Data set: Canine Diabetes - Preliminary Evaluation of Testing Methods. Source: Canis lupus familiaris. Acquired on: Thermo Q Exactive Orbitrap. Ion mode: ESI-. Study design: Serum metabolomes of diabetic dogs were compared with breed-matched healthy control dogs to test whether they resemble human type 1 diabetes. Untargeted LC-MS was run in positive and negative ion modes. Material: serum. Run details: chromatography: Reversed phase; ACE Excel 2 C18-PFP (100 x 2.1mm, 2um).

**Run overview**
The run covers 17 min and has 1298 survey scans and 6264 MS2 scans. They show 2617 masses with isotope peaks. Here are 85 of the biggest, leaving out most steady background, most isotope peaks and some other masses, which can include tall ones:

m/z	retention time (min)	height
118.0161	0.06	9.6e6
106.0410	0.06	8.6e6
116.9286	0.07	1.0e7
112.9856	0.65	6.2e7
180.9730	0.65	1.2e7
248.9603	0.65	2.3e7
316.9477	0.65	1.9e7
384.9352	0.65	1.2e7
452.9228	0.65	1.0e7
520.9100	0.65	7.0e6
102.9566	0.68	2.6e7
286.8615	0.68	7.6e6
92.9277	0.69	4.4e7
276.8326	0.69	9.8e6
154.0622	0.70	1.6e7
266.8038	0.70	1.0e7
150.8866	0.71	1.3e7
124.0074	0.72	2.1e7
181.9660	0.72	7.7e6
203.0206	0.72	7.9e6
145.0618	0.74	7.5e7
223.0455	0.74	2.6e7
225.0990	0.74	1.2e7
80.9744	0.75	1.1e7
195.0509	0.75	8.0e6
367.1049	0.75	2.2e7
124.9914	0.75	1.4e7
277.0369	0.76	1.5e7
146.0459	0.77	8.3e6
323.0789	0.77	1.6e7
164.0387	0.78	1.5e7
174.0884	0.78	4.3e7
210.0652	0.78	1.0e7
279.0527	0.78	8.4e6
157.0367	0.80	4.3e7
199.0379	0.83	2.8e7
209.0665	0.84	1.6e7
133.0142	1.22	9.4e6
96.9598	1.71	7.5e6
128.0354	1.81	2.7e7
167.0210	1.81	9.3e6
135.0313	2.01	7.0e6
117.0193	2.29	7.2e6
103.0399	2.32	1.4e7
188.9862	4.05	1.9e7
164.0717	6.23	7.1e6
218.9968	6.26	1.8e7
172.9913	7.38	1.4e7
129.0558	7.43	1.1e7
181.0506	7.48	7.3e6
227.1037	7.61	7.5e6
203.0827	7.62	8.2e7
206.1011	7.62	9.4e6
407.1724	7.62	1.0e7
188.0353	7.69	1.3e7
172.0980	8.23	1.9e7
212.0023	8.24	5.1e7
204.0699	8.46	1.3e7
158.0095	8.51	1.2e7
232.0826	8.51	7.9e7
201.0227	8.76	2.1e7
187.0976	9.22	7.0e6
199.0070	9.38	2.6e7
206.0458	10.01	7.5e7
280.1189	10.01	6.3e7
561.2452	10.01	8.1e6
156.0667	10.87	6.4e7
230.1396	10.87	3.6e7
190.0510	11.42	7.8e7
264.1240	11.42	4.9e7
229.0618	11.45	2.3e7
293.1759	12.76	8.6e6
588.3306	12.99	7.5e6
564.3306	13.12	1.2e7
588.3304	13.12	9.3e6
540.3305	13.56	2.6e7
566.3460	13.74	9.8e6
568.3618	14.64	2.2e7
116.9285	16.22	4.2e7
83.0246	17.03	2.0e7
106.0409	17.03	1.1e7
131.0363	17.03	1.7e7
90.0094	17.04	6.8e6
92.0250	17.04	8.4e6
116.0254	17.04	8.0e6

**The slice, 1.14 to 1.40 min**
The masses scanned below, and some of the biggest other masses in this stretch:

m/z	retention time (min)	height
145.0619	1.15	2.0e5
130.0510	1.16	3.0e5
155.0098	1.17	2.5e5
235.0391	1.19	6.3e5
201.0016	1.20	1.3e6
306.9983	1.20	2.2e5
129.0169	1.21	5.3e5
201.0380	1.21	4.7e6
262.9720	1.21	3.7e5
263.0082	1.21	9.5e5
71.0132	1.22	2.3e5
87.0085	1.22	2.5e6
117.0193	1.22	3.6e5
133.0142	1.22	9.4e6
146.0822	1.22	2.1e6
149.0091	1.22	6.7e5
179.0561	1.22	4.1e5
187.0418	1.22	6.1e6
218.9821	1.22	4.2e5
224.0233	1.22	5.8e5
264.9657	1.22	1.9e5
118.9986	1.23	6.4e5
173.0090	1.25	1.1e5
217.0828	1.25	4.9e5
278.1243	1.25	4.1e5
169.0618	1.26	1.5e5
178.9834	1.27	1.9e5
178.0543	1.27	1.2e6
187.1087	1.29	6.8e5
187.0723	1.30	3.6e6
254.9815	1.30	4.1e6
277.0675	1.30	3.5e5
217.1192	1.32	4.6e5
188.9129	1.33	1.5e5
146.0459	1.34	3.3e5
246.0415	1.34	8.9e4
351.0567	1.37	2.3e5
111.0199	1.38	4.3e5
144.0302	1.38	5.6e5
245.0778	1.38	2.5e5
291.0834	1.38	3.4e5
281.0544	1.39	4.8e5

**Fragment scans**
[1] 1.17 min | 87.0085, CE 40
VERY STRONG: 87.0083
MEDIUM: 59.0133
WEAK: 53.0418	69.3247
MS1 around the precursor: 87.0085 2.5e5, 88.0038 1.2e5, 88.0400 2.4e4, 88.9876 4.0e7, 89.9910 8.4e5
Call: Best ion formula, uncertain: C3H3O3-. This scan alone may not settle the call.

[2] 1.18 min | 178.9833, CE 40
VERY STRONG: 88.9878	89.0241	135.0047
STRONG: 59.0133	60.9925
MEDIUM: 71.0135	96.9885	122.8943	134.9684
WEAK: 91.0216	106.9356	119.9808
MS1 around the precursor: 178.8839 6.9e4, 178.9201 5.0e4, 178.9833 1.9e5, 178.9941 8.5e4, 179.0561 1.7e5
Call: The ion at 88.9878 would be the monomer if this is a proton-bound dimer. The spectrum may be mixed.

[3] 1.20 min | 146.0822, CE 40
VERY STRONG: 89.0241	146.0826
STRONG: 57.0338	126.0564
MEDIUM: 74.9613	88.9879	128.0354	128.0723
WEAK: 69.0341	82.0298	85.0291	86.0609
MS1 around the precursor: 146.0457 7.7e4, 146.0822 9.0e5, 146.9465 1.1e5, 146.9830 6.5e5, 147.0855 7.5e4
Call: Likely formula C6H13NO3 ([M-H]-, ion C6H12NO3-).
Candidates for C6H13NO3 [M-H]-, with the chance of each: Deoxyfuconojirimycin, CC1NCC(O)C(O)C1O: 0.10; something else: 0.90
Peaks: 57.0338: C3H5O-; 69.0341: C4H5O-; 82.0298: C4H4NO-; 86.0609: C4H8NO-; 89.0241: C3H5O3-; 128.0723: C6H10NO2-; 146.0826: C6H12NO3- precursor

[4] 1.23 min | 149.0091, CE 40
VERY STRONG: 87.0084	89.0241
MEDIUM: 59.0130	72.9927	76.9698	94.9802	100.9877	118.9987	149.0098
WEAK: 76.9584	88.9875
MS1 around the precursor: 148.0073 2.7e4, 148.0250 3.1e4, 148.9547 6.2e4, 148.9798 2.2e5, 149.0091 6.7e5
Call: The ion is C4H5O6-.
Peaks: 59.0130: C2H3O2-; 72.9927: C2HO3-; 87.0084: C3H3O3-; 100.9877: C3HO4-; 118.9987: C3H3O5-; 149.0098: C4H5O6- precursor

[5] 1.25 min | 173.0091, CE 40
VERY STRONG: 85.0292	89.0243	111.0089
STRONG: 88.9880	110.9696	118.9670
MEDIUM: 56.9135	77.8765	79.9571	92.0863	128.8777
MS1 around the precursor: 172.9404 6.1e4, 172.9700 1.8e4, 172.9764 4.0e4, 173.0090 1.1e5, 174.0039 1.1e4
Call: Likely formula C6H6O6 ([M-H]-, ion C6H5O6-).
Candidates, with the chance of each: Citric acid, O=C(O)CC(O)(CC(=O)O)C(=O)O as [M-H-H2O]-: 0.12; Aconitic acid, O=C(O)C=C(CC(=O)O)C(=O)O as [M-H]-: 0.10; 7,8-dihydroxy-2,5-dioxabicyclo[2.2.2]octane-3,6-dione, O=C1OC2C(=O)OC1C(O)C2O as [M-H]-: 0.07; 5-oxooxolane-2,3-dicarboxylic acid, O=C1CC(C(=O)O)C(C(=O)O)O1 as [M-H]-: 0.06; something else: 0.65
Peaks: 85.0292: C4H5O2-; 88.9880: C2HO4-; 89.0243: C3H5O3-; 111.0089: C5H3O3-

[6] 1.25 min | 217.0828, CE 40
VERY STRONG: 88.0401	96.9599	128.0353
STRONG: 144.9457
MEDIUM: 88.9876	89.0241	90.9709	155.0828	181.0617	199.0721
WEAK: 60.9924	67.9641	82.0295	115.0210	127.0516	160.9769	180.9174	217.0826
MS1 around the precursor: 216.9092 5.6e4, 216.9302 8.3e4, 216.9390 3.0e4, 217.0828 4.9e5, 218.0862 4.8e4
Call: The ion is C8H13N2O5-. Likely class: Carboxylic acids and derivatives.
Peaks: 88.0401: C3H6NO2-; 88.9876: C2HO4-; 89.0241: C3H5O3-; 128.0353: C5H6NO3-; 155.0828: C7H11N2O2-; 181.0617: C8H9N2O3-; 199.0721: C8H11N2O4-; 217.0826: C8H13N2O5- precursor

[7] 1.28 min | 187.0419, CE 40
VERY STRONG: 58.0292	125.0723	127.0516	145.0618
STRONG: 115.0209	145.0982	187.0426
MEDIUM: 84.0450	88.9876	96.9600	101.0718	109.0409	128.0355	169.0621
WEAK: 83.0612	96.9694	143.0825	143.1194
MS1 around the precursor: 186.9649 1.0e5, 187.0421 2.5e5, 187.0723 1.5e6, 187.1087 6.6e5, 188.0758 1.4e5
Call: Unassigned. The spectrum may be mixed.

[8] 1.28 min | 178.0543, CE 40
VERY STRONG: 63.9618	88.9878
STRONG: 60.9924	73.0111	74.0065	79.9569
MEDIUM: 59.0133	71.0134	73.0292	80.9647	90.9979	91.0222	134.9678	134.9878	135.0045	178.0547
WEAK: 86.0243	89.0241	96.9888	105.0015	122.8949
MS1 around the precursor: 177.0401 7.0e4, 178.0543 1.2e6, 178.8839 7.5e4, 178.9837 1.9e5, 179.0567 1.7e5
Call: Likely formula C6H13NO3S ([M-H]-, ion C6H12NO3S-). Likely class: Carboxylic acids and derivatives.
Candidates for C6H13NO3S [M-H]-, with the chance of each: S-Propylcysteine sulphoxide, CCC[S+]([O-])CC(N)C(=O)O: 0.10; something else: 0.90
Peaks: 59.0133: C2H3O2-; 60.9924: CHO3-; 71.0134: C3H3O2-; 73.0111: C3H5S-; 73.0292: C3H5O2-; 74.0065: C2H4NS-; 80.9647: HO3S-; 86.0243: C3H4NO2-; 91.0222: C3H7OS-; 178.0547: C6H12NO3S- precursor

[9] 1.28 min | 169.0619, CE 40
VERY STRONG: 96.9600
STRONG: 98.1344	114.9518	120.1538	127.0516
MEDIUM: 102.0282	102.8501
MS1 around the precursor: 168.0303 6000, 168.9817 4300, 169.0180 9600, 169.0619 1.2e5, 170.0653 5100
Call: Best ion formula, uncertain: C7H9N2O3-. Much of the strong signal is not assigned to this ion.

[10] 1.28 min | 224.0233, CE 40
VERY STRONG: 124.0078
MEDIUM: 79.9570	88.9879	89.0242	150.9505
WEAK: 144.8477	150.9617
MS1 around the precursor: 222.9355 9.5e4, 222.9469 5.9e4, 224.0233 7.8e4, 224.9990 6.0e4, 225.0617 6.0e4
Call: Formula candidates: C6H10NO6S-, score 0.88. If right, neutral C6H11NO6S, [M-H]-. Under C6H10NO6S-: fragment formulas: 124.0078 C2H6NO3S-, 89.0242 C3H5O3-, 88.9879 C2HO4-.

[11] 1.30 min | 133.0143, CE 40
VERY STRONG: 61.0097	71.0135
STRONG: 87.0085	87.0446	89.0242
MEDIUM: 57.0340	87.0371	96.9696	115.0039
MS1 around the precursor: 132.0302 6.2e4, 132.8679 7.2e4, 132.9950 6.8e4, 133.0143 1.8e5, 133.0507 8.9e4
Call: The ion is C4H5O5-.
Peaks: 71.0135: C3H3O2-; 87.0085: C3H3O3-; 89.0242: C3H5O3-; 115.0039: C4H3O4-

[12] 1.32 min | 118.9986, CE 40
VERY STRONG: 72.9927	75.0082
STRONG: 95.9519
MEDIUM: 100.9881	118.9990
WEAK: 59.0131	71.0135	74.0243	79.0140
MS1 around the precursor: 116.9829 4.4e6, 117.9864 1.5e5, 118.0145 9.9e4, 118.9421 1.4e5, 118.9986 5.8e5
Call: The ion is C3H3O5-.
Peaks: 72.9927: C2HO3-; 75.0082: C2H3O3-; 100.9881: C3HO4-; 118.9990: C3H3O5- precursor

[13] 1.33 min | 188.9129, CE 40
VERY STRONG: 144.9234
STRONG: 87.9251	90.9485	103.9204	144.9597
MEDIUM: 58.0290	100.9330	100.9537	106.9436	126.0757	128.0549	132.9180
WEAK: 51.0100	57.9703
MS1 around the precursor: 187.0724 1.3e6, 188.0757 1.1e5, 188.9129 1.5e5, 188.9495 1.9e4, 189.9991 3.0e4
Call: Likely inorganic or metal-containing ion.

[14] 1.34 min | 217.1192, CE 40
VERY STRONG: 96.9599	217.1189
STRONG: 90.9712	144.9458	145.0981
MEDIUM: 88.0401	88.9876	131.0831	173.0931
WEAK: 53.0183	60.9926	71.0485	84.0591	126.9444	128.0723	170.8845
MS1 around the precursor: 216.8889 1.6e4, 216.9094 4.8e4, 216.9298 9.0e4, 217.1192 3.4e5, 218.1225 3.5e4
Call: Best ion formula, uncertain: C9H17N2O4-.

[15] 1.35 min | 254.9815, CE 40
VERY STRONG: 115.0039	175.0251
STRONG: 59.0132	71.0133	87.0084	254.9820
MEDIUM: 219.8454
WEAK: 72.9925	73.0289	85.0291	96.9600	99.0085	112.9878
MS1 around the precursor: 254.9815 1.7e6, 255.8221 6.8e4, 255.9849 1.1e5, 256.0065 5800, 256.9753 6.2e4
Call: Likely formula C6H8O9S ([M-H]-, ion C6H7O9S-).
Candidates for C6H8O9S [M-H]-, with the chance of each: ascorbic acid 2-sulfate, O=C1OC(C(O)CO)C(O)=C1OS(=O)(=O)O: 0.17; Ascorbic acid 3-sulfate, O=C1OC(C(O)CO)C(OS(=O)(=O)O)=C1O: 0.13; something else: 0.70
Peaks: 59.0132: C2H3O2-; 71.0133: C3H3O2-; 87.0084: C3H3O3-; 96.9600: HO4S-; 115.0039: C4H3O4-; 175.0251: C6H7O6-; 254.9820: C6H7O9S- precursor

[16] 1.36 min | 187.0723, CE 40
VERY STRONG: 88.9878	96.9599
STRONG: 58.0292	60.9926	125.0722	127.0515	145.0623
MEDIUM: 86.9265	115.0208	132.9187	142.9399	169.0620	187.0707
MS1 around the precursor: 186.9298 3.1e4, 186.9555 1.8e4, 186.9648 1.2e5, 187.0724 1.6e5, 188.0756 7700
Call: The ion is C7H11N2O4-. Likely class: Carboxylic acids and derivatives. The spectrum may be mixed.
Peaks: 58.0292: C2H4NO-; 60.9926: CHO3-; 88.9878: C2HO4-; 125.0722: C6H9N2O-; 127.0515: C5H7N2O2-; 145.0623: C5H9N2O3-; 169.0620: C7H9N2O3-; 187.0707: C7H11N2O4- precursor

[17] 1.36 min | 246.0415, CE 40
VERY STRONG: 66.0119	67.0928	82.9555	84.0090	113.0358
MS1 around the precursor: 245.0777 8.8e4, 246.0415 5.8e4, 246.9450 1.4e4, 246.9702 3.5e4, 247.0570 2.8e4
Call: Best ion formula, uncertain: C7H13NNaO5S-. Another ion of the same compound would help confirm this. Much of the strong signal is not assigned to this ion.

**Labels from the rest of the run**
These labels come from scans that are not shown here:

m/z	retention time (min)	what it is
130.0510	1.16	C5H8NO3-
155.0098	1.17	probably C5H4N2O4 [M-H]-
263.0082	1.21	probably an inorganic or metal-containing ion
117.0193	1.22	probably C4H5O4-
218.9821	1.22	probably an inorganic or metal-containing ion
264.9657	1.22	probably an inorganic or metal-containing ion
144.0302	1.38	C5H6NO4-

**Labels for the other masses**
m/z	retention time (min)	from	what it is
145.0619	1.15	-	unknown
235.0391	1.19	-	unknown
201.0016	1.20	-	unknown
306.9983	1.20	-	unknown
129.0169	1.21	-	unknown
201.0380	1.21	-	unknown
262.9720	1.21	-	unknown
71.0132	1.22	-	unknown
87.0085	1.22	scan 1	tentatively C3H3O3-
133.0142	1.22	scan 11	C4H5O5-
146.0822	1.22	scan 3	probably C6H13NO3 [M-H]-
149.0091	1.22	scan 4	C4H5O6-
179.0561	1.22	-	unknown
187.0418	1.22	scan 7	unknown
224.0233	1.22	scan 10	unknown
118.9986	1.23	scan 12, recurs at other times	C3H3O5- (perhaps background, or a peak's tail)
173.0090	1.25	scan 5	probably C6H6O6 [M-H]-
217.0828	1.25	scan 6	C8H13N2O5-
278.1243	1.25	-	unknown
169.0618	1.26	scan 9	tentatively C7H9N2O3- (the spectrum may be mixed)
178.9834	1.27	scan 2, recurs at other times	unknown (perhaps background, or a peak's tail)
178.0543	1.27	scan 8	probably C6H13NO3S [M-H]-
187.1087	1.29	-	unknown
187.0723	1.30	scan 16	C7H11N2O4- (the spectrum may be mixed)
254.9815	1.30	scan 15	probably C6H8O9S [M-H]-
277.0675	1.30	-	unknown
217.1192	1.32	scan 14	tentatively C9H17N2O4-
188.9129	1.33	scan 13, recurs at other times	probably an inorganic or metal-containing ion (perhaps background, or a peak's tail)
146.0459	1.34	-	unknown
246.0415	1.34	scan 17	tentatively C7H13NNaO5S- (the spectrum may be mixed)
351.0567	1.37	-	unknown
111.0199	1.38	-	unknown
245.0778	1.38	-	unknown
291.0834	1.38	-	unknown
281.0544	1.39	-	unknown